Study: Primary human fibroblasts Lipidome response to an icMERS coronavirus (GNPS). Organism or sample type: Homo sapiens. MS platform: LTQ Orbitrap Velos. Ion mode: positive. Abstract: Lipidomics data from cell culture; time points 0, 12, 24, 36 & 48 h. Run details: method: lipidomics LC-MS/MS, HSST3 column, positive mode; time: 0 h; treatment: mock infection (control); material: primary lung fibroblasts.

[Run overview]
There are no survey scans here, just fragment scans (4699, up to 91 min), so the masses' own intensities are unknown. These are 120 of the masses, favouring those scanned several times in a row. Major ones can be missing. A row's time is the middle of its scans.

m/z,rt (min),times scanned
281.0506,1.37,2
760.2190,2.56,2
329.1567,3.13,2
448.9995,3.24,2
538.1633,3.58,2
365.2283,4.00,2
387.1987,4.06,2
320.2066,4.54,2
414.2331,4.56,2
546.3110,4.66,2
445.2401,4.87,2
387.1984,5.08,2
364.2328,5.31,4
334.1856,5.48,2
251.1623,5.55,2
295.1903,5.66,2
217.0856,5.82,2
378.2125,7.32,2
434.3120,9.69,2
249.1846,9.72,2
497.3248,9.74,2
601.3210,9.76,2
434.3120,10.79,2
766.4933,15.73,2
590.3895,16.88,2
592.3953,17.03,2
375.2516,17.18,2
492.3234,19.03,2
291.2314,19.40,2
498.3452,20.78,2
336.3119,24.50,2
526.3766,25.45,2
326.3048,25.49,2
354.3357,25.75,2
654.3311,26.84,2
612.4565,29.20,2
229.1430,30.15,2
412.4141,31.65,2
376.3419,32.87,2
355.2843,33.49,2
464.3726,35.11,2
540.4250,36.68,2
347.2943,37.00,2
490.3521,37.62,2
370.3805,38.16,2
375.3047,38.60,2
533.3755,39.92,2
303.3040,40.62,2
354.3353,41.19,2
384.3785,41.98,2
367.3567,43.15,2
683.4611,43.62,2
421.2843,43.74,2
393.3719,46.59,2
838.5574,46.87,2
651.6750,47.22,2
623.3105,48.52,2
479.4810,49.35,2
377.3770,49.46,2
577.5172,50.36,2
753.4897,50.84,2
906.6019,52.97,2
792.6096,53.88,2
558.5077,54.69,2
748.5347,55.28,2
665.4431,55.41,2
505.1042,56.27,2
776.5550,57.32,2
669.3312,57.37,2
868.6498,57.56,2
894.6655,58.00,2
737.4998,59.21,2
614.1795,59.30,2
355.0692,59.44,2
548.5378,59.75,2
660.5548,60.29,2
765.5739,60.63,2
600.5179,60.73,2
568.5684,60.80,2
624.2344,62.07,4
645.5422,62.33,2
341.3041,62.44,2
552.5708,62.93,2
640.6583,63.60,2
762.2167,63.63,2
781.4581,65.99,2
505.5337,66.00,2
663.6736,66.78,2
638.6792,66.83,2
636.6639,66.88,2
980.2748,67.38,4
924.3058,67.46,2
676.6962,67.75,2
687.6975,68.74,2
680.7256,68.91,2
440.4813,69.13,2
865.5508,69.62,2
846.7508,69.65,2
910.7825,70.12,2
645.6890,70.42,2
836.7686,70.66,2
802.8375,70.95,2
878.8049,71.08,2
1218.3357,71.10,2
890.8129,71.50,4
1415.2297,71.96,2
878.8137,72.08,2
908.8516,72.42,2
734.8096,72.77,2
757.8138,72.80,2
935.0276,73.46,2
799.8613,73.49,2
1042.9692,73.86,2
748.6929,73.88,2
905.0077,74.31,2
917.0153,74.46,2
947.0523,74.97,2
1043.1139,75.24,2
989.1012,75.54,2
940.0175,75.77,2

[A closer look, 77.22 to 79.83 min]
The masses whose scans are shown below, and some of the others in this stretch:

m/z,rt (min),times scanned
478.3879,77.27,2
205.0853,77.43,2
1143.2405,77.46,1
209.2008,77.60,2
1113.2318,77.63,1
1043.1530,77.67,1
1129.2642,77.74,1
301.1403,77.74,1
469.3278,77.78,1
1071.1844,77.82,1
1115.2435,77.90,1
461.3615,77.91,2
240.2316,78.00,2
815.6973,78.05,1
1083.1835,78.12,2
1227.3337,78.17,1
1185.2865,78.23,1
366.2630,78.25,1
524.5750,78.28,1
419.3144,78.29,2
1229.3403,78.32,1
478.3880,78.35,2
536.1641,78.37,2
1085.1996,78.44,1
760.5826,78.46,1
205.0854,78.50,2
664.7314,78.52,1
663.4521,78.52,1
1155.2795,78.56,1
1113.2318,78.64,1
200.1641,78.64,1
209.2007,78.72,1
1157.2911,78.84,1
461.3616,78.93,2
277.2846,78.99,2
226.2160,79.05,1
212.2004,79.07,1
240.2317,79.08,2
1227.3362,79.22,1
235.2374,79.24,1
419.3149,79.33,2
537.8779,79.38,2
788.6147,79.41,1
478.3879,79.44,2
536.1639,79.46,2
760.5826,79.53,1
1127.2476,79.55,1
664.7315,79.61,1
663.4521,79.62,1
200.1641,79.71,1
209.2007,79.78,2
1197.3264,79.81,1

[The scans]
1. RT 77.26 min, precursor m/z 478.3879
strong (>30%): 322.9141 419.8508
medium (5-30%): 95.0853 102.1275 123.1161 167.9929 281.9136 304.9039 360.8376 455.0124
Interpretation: Best ion formula, uncertain: C29H52NO4+. This scan alone may not settle the call. Much of the strong signal is not assigned to this ion.

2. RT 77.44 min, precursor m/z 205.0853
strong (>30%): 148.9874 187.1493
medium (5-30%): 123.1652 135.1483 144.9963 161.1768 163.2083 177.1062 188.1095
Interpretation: Best ion formula, uncertain: C12H13O3+. This scan alone may not settle the call. Much of the strong signal is not assigned to this ion.

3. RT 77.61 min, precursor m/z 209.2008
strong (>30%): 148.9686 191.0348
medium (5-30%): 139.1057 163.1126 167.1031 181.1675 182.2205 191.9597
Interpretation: The ion is C13H25N2+. This scan alone may not settle the call. Much of the strong signal is not assigned to this ion.

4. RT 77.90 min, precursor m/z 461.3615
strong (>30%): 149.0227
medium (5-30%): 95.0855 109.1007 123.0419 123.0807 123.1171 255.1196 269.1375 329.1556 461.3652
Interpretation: Best ion formula, uncertain: C29H49O4+. This scan alone may not settle the call.
Peak assignments: m/z 95.0855 C7H11+; m/z 109.1007 C8H13+; m/z 123.0807 C8H11O+; m/z 123.1171 C9H15+; m/z 149.0227 C8H5O3+; m/z 461.3652 C29H49O4+ precursor
Possible structures for C29H48O4 [M+H]+ (probability): 1-O-decyl 2-O-undecyl benzene-1,2-dicarboxylate, CCCCCCCCCCCOC(=O)c1ccccc1C(=O)OCCCCCCCCCC 0.11; 1-O-decyl 2-O-(9-methyldecyl) benzene-1,2-dicarboxylate, CCCCCCCCCCOC(=O)c1ccccc1C(=O)OCCCCCCCCC(C)C 0.04; 1-O-hexadecyl 2-O-(3-methylbutyl) benzene-1,2-dicarboxylate, CCCCCCCCCCCCCCCCOC(=O)c1ccccc1C(=O)OCCC(C)C 0.03; other 0.82

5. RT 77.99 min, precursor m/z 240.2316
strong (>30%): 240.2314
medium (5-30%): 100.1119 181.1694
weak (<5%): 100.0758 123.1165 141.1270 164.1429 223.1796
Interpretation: Best ion formula, uncertain: C15H30NO+.

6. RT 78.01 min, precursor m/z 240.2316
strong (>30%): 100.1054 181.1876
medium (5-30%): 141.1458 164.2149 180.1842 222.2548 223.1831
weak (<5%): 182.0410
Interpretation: Best ion formula, uncertain: C15H30NO+. Much of the strong signal is not assigned to this ion.

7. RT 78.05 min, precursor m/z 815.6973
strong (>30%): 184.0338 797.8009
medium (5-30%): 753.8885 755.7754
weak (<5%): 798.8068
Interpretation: Best ion formula, uncertain: C47H96N2O6P+. This scan alone may not settle the call. Much of the strong signal is not assigned to this ion.

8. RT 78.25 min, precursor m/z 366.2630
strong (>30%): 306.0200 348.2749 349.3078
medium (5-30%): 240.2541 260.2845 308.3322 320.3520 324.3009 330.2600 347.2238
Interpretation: Best ion formula, uncertain: C21H36NO4+. Much of the strong signal is not assigned to this ion.

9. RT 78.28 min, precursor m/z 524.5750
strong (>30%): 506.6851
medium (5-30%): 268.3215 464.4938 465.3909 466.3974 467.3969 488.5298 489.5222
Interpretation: Best ion formula, uncertain: C35H74NO+.

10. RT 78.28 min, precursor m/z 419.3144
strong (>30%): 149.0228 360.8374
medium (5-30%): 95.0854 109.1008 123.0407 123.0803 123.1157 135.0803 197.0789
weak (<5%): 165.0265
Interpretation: Ion C26H43O4+, likely [M+H]+ of C26H42O4; structure open.
Peak assignments: m/z 95.0854 C7H11+; m/z 109.1008 C8H13+; m/z 123.0803 C8H11O+; m/z 123.1157 C9H15+; m/z 135.0803 C9H11O+; m/z 149.0228 C8H5O3+; m/z 197.0789 C10H13O4+

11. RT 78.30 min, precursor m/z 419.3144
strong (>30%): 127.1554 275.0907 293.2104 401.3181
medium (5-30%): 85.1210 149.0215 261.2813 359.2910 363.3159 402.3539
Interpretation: Best ion formula, uncertain: C26H43O4+. This scan alone may not settle the call. Much of the strong signal is not assigned to this ion.

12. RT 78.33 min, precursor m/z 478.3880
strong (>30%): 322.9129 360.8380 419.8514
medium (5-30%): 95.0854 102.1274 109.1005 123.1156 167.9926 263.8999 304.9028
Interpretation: Best ion formula, uncertain: C29H52NO4+. This scan alone may not settle the call. Much of the strong signal is not assigned to this ion.

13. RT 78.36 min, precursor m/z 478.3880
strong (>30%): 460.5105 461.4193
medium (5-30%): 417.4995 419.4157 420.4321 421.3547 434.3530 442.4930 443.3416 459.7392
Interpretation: Best ion formula, uncertain: C29H52NO4+. This scan alone may not settle the call. Much of the strong signal is not assigned to this ion.

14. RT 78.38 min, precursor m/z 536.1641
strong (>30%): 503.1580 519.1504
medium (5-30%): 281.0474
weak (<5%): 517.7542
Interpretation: Reads as siloxane background ion. This scan alone may not settle the call.

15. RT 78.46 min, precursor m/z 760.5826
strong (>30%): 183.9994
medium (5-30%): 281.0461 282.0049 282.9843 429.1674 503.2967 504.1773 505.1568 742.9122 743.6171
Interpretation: Best ion formula, uncertain: C42H83NO8P+. Likely class: Glycerophospholipids.
Peak assignments: m/z 183.9994 C3H7NO6P+

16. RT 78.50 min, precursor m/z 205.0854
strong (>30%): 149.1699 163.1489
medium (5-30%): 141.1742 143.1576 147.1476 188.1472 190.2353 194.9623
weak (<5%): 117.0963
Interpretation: Best ion formula, uncertain: C12H13O3+. Much of the strong signal is not assigned to this ion.

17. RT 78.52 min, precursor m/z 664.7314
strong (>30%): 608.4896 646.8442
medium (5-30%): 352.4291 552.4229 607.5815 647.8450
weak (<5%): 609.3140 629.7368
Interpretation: Reads as inorganic or metal-containing ion. This scan alone may not settle the call.

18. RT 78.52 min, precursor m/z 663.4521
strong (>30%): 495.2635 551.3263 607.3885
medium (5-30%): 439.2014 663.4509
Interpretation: [M+H]+ of C42H63O4P; probably Tris(2,4-di-tert-butylphenyl)phosphate, CC(C)(C)c1ccc(OP(=O)(Oc2ccc(C(C)(C)C)cc2C(C)(C)C)Oc2ccc(C(C)(C)C)cc2C(C)(C)C)c(C(C)(C)C)c1 or a near isomer. Likely class: Organic phosphoric acids and derivatives.
Peak assignments: m/z 439.2014 C26H32O4P+; m/z 495.2635 C30H40O4P+ (C12H24 lost); m/z 551.3263 C34H48O4P+ (C8H16 lost); m/z 607.3885 C38H56O4P+ (C4H8 lost); m/z 663.4509 C42H64O4P+ precursor
Possible structures for C42H63O4P [M+H]+ (probability): Tris(2,4-di-tert-butylphenyl)phosphate, CC(C)(C)c1ccc(OP(=O)(Oc2ccc(C(C)(C)C)cc2C(C)(C)C)Oc2ccc(C(C)(C)C)cc2C(C)(C)C)c(C(C)(C)C)c1 0.49; tris(3,5-ditert-butylphenyl) phosphate, CC(C)(C)c1cc(OP(=O)(Oc2cc(C(C)(C)C)cc(C(C)(C)C)c2)Oc2cc(C(C)(C)C)cc(C(C)(C)C)c2)cc(C(C)(C)C)c1 0.04; other 0.47

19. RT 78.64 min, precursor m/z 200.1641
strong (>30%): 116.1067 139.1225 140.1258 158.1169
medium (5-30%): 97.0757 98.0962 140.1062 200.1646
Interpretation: Ion C11H22NO2+, likely [M+H]+ of C11H21NO2; structure open.
Peak assignments: m/z 98.0962 C6H12N+ (C5H10O2 lost); m/z 116.1067 C6H14NO+ (C5H8O lost); m/z 140.1062 C8H14NO+ (C3H8O lost); m/z 158.1169 C8H16NO2+ (C3H6 lost); m/z 200.1646 C11H22NO2+ precursor

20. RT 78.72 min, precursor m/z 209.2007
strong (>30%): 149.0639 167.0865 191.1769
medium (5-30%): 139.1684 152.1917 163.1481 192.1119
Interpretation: The ion is C13H25N2+. This scan alone may not settle the call. Much of the strong signal is not assigned to this ion.

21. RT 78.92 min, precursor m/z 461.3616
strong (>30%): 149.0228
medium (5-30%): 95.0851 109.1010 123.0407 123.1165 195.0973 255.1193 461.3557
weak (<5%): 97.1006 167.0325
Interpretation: Ion C29H49O4+, likely [M+H]+ of C29H48O4; structure open. This scan alone may not settle the call.
Peak assignments: m/z 95.0851 C7H11+; m/z 97.1006 C7H13+; m/z 109.1010 C8H13+; m/z 123.1165 C9H15+; m/z 149.0228 C8H5O3+; m/z 167.0325 C8H7O4+
Possible structures for C29H48O4 [M+H]+ (probability): 1-O-decyl 2-O-undecyl benzene-1,2-dicarboxylate, CCCCCCCCCCCOC(=O)c1ccccc1C(=O)OCCCCCCCCCC 0.17; 2-henicosoxycarbonylbenzoic acid, CCCCCCCCCCCCCCCCCCCCCOC(=O)c1ccccc1C(=O)O 0.13; other 0.70

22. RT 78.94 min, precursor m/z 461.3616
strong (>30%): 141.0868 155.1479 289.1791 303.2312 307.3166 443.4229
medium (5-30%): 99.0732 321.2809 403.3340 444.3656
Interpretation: Best ion formula, uncertain: C29H49O4+.

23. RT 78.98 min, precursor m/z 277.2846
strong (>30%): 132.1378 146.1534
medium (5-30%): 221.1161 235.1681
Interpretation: Small ions: 146.1534 C8H20NO+, 132.1378 C7H18NO+. Formula: undetermined. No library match.

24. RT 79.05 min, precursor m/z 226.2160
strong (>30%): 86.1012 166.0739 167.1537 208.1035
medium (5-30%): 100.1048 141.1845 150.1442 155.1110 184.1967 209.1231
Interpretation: Best ion formula, uncertain: C14H28NO+. This scan alone may not settle the call. Much of the strong signal is not assigned to this ion.

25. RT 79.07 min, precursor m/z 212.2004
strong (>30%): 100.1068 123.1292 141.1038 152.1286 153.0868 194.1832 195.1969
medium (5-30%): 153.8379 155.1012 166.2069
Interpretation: Best ion formula, uncertain: C13H26NO+. Much of the strong signal is not assigned to this ion.

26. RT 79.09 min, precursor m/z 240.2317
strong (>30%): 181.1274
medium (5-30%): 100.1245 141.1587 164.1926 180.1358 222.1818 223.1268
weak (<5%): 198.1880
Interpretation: Best ion formula, uncertain: C15H30NO+. This scan alone may not settle the call. Much of the strong signal is not assigned to this ion.

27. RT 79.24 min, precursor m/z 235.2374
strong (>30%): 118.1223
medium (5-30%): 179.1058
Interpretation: The ion is C12H31N2O2+.
Peak assignments: m/z 118.1223 C6H16NO+ (C6H15NO lost)

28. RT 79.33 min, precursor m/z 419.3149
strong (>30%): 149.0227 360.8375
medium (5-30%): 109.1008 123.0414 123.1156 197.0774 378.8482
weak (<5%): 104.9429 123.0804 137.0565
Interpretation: Ion C26H43O4+, likely [M+H]+ of C26H42O4; structure open.

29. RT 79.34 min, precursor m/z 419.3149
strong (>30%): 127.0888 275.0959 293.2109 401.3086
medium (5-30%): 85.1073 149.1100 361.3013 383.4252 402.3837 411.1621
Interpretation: Best ion formula, uncertain: C26H43O4+. Much of the strong signal is not assigned to this ion.

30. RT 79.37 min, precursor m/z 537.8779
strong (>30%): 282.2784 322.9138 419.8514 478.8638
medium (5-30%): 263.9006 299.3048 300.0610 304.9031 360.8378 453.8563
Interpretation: Reads as inorganic or metal-containing ion.

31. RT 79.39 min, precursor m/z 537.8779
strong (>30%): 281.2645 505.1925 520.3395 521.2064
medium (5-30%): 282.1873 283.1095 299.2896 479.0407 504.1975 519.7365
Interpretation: Reads as inorganic or metal-containing ion. This scan alone may not settle the call.

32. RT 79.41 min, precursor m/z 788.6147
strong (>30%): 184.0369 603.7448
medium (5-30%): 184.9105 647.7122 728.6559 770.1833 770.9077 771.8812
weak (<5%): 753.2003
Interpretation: Tentatively the lipid PC 36:1 (C44H86NO8P, [M+H]+).
Peak assignments: m/z 184.0369 C4H11NO5P+

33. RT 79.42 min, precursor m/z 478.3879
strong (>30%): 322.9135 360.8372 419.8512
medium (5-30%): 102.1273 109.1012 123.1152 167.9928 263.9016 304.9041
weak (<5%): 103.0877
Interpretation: The ion is C29H52NO4+. This scan alone may not settle the call. Much of the strong signal is not assigned to this ion.

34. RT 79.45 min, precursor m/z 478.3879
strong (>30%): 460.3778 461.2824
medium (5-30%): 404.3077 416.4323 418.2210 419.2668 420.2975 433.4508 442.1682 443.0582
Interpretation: The ion is C29H52NO4+.
Peak assignments: m/z 460.3778 C29H50NO3+ (H2O lost)

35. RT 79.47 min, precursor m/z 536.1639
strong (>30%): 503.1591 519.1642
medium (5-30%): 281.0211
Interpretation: Reads as siloxane background ion. This scan alone may not settle the call.

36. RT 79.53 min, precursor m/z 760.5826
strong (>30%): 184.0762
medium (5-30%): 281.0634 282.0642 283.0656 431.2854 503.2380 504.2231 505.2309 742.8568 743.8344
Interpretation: Ion C42H83NO8P+, likely [M+H]+ of C42H82NO8P; structure open. Likely class: Glycerophospholipids.
Peak assignments: m/z 184.0762 C12H10NO+; m/z 282.0642 C13H15O5P+•

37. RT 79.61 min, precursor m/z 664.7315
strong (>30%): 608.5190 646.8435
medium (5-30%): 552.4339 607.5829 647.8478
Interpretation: Reads as inorganic or metal-containing ion. This scan alone may not settle the call.

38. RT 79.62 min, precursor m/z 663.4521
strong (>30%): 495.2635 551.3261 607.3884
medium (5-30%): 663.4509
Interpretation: [M+H]+ of C42H63O4P; probably Tris(2,4-di-tert-butylphenyl)phosphate, CC(C)(C)c1ccc(OP(=O)(Oc2ccc(C(C)(C)C)cc2C(C)(C)C)Oc2ccc(C(C)(C)C)cc2C(C)(C)C)c(C(C)(C)C)c1 or a near isomer. Likely class: Organic phosphoric acids and derivatives.
Peak assignments: m/z 495.2635 C30H40O4P+ (C12H24 lost); m/z 551.3261 C34H48O4P+ (C8H16 lost); m/z 607.3884 C38H56O4P+ (C4H8 lost); m/z 663.4509 C42H64O4P+ precursor
Possible structures for C42H63O4P [M+H]+ (probability): Tris(2,4-di-tert-butylphenyl)phosphate, CC(C)(C)c1ccc(OP(=O)(Oc2ccc(C(C)(C)C)cc2C(C)(C)C)Oc2ccc(C(C)(C)C)cc2C(C)(C)C)c(C(C)(C)C)c1 0.49; tris(3,5-ditert-butylphenyl) phosphate, CC(C)(C)c1cc(OP(=O)(Oc2cc(C(C)(C)C)cc(C(C)(C)C)c2)Oc2cc(C(C)(C)C)cc(C(C)(C)C)c2)cc(C(C)(C)C)c1 0.04; other 0.47

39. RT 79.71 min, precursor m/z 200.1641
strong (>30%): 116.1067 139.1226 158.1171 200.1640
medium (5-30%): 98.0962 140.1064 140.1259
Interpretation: Ion C11H22NO2+, likely [M+H]+ of C11H21NO2; structure open.
Peak assignments: m/z 98.0962 C6H12N+ (C5H10O2 lost); m/z 116.1067 C6H14NO+ (C5H8O lost); m/z 140.1064 C8H14NO+ (C3H8O lost); m/z 158.1171 C8H16NO2+ (C3H6 lost); m/z 200.1640 C11H22NO2+ precursor

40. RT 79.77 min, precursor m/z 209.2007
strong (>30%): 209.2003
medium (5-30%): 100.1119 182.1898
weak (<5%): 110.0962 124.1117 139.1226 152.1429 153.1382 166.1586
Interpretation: Ion C13H25N2+, likely [M+H]+ of C13H24N2; structure open.
Peak assignments: m/z 100.1119 C6H14N+ (C7H11N lost); m/z 110.0962 C7H12N+ (C6H13N lost); m/z 124.1117 C8H14N+ (C5H11N lost); m/z 139.1226 C8H15N2+ (C5H10 lost); m/z 152.1429 C10H18N+ (C3H7N lost); m/z 153.1382 C9H17N2+ (C4H8 lost); m/z 166.1586 C11H20N+ (C2H5N lost); m/z 182.1898 C12H24N+ (HCN lost); m/z 209.2003 C13H25N2+ precursor

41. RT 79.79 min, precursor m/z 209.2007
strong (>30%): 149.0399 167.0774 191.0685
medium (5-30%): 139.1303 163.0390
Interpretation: The ion is C13H25N2+. This scan alone may not settle the call. Much of the strong signal is not assigned to this ion.

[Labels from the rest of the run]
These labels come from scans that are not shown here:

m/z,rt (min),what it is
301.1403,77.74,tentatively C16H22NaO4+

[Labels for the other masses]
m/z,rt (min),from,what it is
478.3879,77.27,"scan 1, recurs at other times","tentatively C29H52NO4+ (the spectrum may be mixed) (perhaps background, or a peak's tail)"
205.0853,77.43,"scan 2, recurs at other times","tentatively C12H13O3+ (the spectrum may be mixed) (perhaps background, or a peak's tail)"
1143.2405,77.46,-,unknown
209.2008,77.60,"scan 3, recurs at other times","probably C13H25N2+ (the spectrum may be mixed) (perhaps background, or a peak's tail)"
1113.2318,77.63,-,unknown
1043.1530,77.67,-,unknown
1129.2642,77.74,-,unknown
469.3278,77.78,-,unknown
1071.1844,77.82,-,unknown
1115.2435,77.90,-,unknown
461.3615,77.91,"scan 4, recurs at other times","tentatively C29H49O4+ (perhaps background, or a peak's tail)"
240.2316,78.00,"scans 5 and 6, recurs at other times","tentatively C15H30NO+ (perhaps background, or a peak's tail)"
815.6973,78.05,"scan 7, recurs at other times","tentatively C47H96N2O6P+ (the spectrum may be mixed) (perhaps background, or a peak's tail)"
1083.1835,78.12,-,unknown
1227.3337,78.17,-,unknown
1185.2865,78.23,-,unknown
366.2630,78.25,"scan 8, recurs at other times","tentatively C21H36NO4+ (the spectrum may be mixed) (perhaps background, or a peak's tail)"
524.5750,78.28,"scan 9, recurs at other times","tentatively C35H74NO+ (perhaps background, or a peak's tail)"
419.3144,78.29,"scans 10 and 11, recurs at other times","probably C26H42O4 [M+H]+ (perhaps background, or a peak's tail)"
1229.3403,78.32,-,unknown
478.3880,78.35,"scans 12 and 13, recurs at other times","tentatively C29H52NO4+ (the spectrum may be mixed) (perhaps background, or a peak's tail)"
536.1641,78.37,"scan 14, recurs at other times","probably a siloxane background ion (perhaps background, or a peak's tail)"
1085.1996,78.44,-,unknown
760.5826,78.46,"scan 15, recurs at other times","tentatively C42H83NO8P+ (perhaps background, or a peak's tail)"
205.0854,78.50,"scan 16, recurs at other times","tentatively C12H13O3+ (the spectrum may be mixed) (perhaps background, or a peak's tail)"
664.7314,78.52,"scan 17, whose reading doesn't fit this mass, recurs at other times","unknown (perhaps background, or a peak's tail)"
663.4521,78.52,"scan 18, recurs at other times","likely Tris(2,4-di-tert-butylphenyl)phosphate or an isomer, C42H63O4P [M+H]+, usually a lab contaminant (perhaps background, or a peak's tail)"
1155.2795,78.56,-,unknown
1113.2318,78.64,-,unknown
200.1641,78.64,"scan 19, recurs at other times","probably C11H21NO2 [M+H]+ (perhaps background, or a peak's tail)"
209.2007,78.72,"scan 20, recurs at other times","probably C13H25N2+ (the spectrum may be mixed) (perhaps background, or a peak's tail)"
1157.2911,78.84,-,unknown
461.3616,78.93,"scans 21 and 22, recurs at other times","probably C29H48O4 [M+H]+ (perhaps background, or a peak's tail)"
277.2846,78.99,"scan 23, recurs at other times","unknown (perhaps background, or a peak's tail)"
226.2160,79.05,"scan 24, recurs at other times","tentatively C14H28NO+ (the spectrum may be mixed) (perhaps background, or a peak's tail)"
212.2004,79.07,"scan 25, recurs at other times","tentatively C13H26NO+ (the spectrum may be mixed) (perhaps background, or a peak's tail)"
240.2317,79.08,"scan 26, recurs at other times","tentatively C15H30NO+ (the spectrum may be mixed) (perhaps background, or a peak's tail)"
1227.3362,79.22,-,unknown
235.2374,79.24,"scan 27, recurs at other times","C12H31N2O2+ (perhaps background, or a peak's tail)"
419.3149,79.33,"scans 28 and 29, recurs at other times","probably C26H42O4 [M+H]+ (perhaps background, or a peak's tail)"
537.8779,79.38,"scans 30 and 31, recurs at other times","probably an inorganic or metal-containing ion (perhaps background, or a peak's tail)"
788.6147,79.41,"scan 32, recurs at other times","tentatively PC 36:1, C44H86NO8P [M+H]+ (perhaps background, or a peak's tail)"
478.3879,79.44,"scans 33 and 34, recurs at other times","probably C29H52NO4+ (the spectrum may be mixed) (perhaps background, or a peak's tail)"
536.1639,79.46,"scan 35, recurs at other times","probably a siloxane background ion (perhaps background, or a peak's tail)"
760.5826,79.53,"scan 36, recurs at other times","probably C42H82NO8P [M+H]+ (perhaps background, or a peak's tail)"
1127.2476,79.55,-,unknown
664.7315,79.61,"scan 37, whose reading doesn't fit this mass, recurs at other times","unknown (perhaps background, or a peak's tail)"
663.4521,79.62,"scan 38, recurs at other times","likely Tris(2,4-di-tert-butylphenyl)phosphate or an isomer, C42H63O4P [M+H]+, usually a lab contaminant (perhaps background, or a peak's tail)"
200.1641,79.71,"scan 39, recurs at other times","probably C11H21NO2 [M+H]+ (perhaps background, or a peak's tail)"
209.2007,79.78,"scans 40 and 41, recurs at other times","probably C13H24N2 [M+H]+ (perhaps background, or a peak's tail)"
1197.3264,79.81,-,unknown